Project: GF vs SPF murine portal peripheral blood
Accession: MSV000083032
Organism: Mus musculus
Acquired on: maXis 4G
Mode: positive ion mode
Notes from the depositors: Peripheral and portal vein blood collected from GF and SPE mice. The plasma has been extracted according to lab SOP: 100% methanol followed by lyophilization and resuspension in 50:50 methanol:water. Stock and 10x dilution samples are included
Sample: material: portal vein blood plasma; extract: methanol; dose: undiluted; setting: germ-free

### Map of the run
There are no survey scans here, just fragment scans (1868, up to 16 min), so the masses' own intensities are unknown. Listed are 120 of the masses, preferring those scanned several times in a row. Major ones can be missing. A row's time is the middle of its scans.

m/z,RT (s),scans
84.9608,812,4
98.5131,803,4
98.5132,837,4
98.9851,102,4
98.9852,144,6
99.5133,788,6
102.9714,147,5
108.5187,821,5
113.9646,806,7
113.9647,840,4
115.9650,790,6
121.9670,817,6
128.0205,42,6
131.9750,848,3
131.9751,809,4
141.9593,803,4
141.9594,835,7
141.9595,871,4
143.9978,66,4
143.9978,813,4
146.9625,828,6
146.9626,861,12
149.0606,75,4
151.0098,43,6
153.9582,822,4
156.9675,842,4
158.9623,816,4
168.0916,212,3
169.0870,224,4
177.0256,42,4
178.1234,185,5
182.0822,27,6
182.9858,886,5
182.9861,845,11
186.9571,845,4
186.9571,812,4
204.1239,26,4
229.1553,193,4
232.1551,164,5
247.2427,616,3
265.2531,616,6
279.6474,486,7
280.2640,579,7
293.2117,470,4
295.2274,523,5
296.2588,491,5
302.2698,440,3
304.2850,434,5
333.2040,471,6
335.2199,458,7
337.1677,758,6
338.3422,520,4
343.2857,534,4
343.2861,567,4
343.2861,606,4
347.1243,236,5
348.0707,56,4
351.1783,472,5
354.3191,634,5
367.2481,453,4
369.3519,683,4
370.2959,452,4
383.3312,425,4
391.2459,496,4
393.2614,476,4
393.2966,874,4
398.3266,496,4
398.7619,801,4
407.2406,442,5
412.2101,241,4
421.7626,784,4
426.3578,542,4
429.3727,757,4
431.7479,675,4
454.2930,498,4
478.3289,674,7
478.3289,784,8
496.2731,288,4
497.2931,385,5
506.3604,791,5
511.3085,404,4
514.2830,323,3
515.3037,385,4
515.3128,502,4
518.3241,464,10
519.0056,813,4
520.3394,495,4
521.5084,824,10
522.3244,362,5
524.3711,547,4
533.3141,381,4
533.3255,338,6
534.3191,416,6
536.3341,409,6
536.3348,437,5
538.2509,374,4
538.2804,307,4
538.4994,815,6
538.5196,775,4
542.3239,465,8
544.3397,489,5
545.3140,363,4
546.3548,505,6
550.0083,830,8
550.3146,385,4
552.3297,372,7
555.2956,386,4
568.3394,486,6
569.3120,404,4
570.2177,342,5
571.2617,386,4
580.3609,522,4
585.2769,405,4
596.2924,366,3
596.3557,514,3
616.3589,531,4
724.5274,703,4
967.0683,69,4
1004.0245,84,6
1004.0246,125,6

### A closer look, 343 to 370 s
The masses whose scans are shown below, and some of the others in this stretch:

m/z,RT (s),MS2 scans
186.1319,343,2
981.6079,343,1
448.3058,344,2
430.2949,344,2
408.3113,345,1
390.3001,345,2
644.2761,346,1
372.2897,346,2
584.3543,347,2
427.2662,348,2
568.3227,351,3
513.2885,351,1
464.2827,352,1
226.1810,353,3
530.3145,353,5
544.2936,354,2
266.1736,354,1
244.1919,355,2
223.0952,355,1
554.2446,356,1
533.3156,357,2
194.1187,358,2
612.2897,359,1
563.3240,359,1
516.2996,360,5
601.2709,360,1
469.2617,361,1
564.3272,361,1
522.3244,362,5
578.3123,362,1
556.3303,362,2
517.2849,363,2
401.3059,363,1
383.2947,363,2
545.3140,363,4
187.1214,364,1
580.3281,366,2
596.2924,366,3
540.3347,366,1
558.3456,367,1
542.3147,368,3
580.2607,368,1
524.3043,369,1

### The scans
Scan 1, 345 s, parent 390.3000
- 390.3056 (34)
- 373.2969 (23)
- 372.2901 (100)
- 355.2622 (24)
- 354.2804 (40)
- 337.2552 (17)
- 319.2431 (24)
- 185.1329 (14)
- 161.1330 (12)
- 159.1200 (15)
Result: C24H40NO3+; most likely C24H39NO3 as [M+H]+. No structure assigned.

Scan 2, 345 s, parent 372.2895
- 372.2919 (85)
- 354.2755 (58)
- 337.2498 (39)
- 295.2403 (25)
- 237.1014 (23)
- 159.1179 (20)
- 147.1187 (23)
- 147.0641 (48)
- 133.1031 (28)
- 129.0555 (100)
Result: Best ion formula, uncertain: C24H38NO2+. Another ion of the same compound would help confirm this. Some main peaks are unassigned, so the spectrum may be mixed.

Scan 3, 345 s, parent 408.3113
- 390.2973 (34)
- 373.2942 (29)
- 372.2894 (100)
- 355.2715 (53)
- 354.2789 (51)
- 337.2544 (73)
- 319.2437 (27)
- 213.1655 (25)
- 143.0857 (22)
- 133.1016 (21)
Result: Best ion formula, uncertain: C24H42NO4+.

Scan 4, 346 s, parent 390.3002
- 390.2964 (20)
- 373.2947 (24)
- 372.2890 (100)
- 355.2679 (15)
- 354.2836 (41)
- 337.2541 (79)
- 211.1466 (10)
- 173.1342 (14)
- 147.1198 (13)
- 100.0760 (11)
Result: C24H40NO3+; most likely C24H39NO3 as [M+H]+. No structure assigned.

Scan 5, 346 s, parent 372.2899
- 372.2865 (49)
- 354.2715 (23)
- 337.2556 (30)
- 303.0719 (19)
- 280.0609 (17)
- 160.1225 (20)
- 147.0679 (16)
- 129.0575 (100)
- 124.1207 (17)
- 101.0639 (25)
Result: Best ion formula, uncertain: C24H38NO2+. Another ion of the same compound would help confirm this. Some main peaks are unassigned, so the spectrum may be mixed.

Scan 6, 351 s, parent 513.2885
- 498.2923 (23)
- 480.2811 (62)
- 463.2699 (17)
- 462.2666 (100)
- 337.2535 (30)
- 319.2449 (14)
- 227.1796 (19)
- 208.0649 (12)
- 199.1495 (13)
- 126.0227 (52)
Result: Best ion formula, uncertain: C27H45O7S+. Another ion of the same compound would help confirm this.

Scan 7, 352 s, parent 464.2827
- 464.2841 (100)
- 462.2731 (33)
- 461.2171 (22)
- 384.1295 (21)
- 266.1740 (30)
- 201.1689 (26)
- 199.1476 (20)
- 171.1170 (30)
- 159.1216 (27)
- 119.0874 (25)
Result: Ion formula C26H42NO4S+; adduct and structure open. This scan alone may not settle the call.

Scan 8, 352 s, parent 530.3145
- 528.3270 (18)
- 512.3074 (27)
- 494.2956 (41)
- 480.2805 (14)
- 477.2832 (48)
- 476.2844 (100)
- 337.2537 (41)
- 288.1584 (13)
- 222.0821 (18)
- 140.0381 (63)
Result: C27H48NO7S+; most likely C27H47NO7S as [M+H]+. No structure assigned. (p = 0.82).
Fragment ions: 140.0381 C3H10NO3S+; 337.2537 C24H33O+; 476.2844 C27H42NO4S+ (3 H2O lost); 480.2805 C26H42NO5S+; 494.2956 C27H44NO5S+ (2 H2O lost); 512.3074 C27H46NO6S+ (H2O lost)
Possible structures for C27H47NO7S [M+H]+ (probability): CC(CCC(=O)N(C)CCS(=O)(=O)O)C1CCC2C3C(O)CC4CC(O)CCC4(C)C3CC(O)C12C (23%); not listed (77%)

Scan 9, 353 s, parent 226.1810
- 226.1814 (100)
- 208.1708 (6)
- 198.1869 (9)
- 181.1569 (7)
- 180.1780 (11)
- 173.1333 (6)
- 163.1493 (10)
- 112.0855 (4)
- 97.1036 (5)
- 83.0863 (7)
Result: Ion formula C13H24NO2+; adduct and structure open. (p = 1.00).
Fragment ions: 83.0863 C6H11+ (C7H13NO2 lost); 163.1493 C12H19+ (CH5NO2 lost); 173.1333 C13H17+ (2 H2O + NH3 lost); 198.1869 C12H24NO+ (CO lost); 208.1708 C13H22NO+ (H2O lost); 226.1814 C13H24NO2+ (precursor)
Possible structures (probability): 13-amino-13-oxotridecanoic acid, NC(=O)CCCCCCCCCCCC(=O)O as [M+H-H2O]+ (in silico) (10%); azacyclotetradecane-2,14-dione, O=C1CCCCCCCCCCCC(=O)N1 as [M+H]+ (7%); not listed (83%)

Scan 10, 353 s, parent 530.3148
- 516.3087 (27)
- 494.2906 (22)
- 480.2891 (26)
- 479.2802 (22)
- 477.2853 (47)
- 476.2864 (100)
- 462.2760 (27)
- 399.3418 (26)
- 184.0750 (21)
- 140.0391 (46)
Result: C27H48NO7S+; most likely C27H47NO7S as [M+H]+. No structure assigned.

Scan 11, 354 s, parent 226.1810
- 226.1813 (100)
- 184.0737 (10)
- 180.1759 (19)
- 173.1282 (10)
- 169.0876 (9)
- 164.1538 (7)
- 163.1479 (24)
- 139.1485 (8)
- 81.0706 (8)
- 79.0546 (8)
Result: Losses from the precursor: CH2O2 to 180.1759. Small ions: 139.1485 C10H19+, 81.0706 C6H9+, 79.0546 C6H7+. No confident formula. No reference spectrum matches.

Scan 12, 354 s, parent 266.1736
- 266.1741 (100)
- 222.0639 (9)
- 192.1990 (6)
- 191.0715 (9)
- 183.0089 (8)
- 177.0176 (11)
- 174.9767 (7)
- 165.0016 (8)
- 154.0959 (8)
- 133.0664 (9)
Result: No confident formula. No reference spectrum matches.

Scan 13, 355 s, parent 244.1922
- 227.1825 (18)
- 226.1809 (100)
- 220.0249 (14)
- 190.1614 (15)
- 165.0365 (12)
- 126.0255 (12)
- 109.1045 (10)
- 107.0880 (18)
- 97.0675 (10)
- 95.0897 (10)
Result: Losses from the precursor: 3 H2O to 190.1614. No confident formula. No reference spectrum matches.

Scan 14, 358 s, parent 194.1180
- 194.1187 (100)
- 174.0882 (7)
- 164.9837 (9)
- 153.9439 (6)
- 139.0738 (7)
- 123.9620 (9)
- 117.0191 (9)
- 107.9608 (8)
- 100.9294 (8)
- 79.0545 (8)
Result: Best ion formula, uncertain: C11H16NO2+. This scan alone may not settle the call.

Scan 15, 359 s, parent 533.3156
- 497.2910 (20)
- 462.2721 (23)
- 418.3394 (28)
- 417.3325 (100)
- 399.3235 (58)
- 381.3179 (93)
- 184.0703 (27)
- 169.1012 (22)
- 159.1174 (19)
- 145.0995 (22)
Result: Small ions: 159.1174 C12H15+. No confident formula. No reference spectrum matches.

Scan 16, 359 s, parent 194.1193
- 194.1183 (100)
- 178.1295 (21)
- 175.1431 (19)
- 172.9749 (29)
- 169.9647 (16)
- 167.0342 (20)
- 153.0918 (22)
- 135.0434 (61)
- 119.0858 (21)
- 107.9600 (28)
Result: Likely inorganic or metal-containing ion. This scan alone may not settle the call. (p = 0.77)

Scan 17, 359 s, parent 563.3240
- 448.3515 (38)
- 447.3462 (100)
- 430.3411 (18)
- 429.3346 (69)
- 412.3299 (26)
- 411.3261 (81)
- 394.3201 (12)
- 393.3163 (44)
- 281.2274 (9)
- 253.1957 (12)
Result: C28H51O9S+; most likely C28H50O9S as [M+H]+. No structure assigned.

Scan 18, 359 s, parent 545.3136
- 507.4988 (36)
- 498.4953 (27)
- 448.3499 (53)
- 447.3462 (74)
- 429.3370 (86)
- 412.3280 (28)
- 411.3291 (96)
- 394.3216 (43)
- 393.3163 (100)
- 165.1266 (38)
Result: Best ion formula, uncertain: C28H49O8S+.

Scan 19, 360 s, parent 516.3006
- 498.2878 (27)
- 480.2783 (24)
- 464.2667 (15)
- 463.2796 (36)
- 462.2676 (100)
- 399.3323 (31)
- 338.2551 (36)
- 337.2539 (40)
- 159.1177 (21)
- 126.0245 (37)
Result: Best ion formula, uncertain: C26H46NO7S+. This scan alone may not settle the call.

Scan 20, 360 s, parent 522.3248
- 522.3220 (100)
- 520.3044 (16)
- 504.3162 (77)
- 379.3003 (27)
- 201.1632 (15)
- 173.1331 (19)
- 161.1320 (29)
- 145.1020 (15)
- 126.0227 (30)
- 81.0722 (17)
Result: Losses from the precursor: H2O to 504.3162. Small ions: 173.1331 C13H17+, 145.1020 C11H13+. No confident formula. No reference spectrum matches.

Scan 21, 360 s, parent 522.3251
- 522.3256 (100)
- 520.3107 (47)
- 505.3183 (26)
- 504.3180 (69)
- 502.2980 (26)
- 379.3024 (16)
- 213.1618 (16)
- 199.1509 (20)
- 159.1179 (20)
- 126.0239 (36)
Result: Best ion formula, uncertain: C29H48NO5S+. This scan alone may not settle the call.

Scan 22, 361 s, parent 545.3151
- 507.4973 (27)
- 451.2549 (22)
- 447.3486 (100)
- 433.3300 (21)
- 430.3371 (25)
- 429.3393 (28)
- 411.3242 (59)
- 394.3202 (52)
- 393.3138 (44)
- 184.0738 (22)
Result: Best ion formula, uncertain: C28H49O8S+. This scan alone may not settle the call.

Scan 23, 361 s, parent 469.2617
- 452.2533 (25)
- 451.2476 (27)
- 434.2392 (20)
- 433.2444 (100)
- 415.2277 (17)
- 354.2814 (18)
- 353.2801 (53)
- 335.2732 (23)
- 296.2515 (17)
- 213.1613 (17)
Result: Best ion formula, uncertain: C25H41O6S+.

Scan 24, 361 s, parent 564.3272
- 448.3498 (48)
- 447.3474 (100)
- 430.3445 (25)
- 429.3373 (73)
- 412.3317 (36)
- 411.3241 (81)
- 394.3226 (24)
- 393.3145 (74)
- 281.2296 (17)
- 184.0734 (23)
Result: Best ion formula, uncertain: C28H51O9S+. The selected precursor is its M+1 isotope peak.

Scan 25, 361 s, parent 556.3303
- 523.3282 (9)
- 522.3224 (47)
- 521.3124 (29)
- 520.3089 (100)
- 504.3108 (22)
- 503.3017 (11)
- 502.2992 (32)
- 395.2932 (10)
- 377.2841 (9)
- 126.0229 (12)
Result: Ion formula C29H50NO7S+; adduct and structure open.

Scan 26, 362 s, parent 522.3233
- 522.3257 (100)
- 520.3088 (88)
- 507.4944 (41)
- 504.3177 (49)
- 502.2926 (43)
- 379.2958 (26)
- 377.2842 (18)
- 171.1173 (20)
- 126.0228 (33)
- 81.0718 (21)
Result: Best ion formula, uncertain: C29H48NO5S+. This scan alone may not settle the call.

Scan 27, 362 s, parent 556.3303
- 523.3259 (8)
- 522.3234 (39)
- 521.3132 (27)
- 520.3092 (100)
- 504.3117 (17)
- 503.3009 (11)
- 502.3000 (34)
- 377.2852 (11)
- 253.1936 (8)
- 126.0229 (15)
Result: Ion formula C29H50NO7S+; adduct and structure open.

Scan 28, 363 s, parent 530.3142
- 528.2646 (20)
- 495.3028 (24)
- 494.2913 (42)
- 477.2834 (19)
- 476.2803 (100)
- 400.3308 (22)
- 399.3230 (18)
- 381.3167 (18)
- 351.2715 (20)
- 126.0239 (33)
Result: C27H48NO7S+; most likely C27H47NO7S as [M+H]+. No structure assigned.

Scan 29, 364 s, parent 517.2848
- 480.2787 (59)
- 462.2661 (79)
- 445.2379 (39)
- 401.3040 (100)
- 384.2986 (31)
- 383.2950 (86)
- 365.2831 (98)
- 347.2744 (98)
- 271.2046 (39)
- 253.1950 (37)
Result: Best ion formula, uncertain: C26H45O8S+. This scan alone may not settle the call.

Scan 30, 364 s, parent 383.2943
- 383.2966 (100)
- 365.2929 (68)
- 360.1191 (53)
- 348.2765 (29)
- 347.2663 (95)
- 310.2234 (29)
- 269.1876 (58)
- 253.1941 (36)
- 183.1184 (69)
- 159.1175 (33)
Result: Best ion formula, uncertain: C26H39O2+. Some main peaks are unassigned, so the spectrum may be mixed.

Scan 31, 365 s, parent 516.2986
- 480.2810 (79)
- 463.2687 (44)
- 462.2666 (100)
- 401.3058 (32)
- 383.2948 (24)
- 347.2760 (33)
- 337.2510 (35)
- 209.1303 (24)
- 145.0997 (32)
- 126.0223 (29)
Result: C26H46NO7S+; most likely C26H45NO7S as [M+H]+. No structure assigned.

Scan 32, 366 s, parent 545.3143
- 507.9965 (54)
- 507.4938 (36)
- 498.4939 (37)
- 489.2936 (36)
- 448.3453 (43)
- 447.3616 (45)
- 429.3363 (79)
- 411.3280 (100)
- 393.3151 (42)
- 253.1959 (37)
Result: Best ion formula, uncertain: C28H49O8S+. This scan alone may not settle the call.

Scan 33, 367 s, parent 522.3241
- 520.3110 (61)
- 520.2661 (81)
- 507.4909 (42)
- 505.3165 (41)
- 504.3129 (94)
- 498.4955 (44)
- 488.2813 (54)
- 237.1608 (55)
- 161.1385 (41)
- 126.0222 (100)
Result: Best ion formula, uncertain: C29H48NO5S+. This scan alone may not settle the call. Some main peaks are unassigned, so the spectrum may be mixed.

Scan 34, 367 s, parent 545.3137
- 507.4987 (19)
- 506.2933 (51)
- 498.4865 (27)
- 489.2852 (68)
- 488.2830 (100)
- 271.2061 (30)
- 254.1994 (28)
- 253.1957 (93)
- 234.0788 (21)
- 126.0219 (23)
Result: Best ion formula, uncertain: C28H49O8S+. This scan alone may not settle the call. (p = 0.86).
Fragment ions: 253.1957 C19H25+; 271.2061 C19H27O+; 488.2830 C25H44O7S+•

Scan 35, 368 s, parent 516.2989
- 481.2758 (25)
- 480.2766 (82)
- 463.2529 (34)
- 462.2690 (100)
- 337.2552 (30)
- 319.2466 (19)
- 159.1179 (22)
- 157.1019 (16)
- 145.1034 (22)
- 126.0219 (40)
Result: C26H46NO7S+; most likely C26H45NO7S as [M+H]+. No structure assigned. (p = 0.78).
Fragment ions: 126.0219 C2H8NO3S+; 157.1019 C12H13+; 159.1179 C12H15+; 319.2466 C21H35S+ (C5H11NO7 lost); 462.2690 C26H40NO4S+ (3 H2O lost); 463.2529 C26H39O5S+ (2 H2O + NH3 lost)
Possible structures for C26H45NO7S [M+H]+ (probability): taurohyocholic acid, CC(CCC(=O)NCCS(=O)(=O)O)C1CCC2C3C(O)C(O)C4CC(O)CCC4(C)C3CCC12C (16%); CC(CCC(=O)NCCS(=O)(=O)O)C1CCC2C3(O)CCC4CC(O)CCC4(C)C3CC(O)C12C (6%); CC(CCC(=O)NCCS(=O)(=O)O)C1CCC2C3CC(O)C4CC(O)CCC4(C)C3CC(O)C12C (3%); not listed (75%)

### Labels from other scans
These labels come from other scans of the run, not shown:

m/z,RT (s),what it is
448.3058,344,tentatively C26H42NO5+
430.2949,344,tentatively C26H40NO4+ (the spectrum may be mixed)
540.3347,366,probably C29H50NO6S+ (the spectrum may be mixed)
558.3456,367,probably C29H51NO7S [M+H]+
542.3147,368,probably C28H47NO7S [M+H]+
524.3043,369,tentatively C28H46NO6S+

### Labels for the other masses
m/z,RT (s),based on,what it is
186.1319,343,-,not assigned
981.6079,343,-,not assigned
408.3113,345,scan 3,tentatively C24H42NO4+
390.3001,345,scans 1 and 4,probably C24H39NO3 [M+H]+
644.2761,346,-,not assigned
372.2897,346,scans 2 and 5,tentatively C24H38NO2+ (the spectrum may be mixed)
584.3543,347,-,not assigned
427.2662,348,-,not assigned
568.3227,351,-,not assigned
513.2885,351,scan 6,tentatively C27H45O7S+
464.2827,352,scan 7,probably C26H42NO4S+
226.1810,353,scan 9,C13H24NO2+
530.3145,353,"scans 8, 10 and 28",probably C27H47NO7S [M+H]+
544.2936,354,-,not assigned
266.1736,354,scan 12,not assigned
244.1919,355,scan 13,not assigned
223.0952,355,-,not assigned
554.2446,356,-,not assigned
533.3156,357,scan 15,not assigned
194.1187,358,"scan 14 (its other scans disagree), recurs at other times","tentatively C11H16NO2+ (perhaps background, or a peak's tail)"
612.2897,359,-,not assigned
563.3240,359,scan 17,probably C28H50O9S [M+H]+
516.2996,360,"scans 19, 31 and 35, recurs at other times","probably C26H45NO7S [M+H]+ (perhaps background, or a peak's tail)"
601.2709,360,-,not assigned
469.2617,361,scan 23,tentatively C25H41O6S+
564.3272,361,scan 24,perhaps an isotope peak of C28H51O9S+
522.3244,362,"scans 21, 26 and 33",tentatively C29H48NO5S+
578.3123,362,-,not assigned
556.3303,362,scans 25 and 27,probably C29H50NO7S+
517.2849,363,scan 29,tentatively C26H45O8S+
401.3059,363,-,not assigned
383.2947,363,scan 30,tentatively C26H39O2+ (the spectrum may be mixed)
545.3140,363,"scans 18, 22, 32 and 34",tentatively C28H49O8S+
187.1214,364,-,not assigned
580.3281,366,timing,probably [M+Na]+ of the molecule that gives 558.3456 (C29H51NO7S)
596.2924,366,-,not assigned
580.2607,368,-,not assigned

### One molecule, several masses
- At 367 s, 2 masses probably come from one molecule, C29H51NO7S: 558.3456 [M+H]+ and 580.3281 [M+Na]+.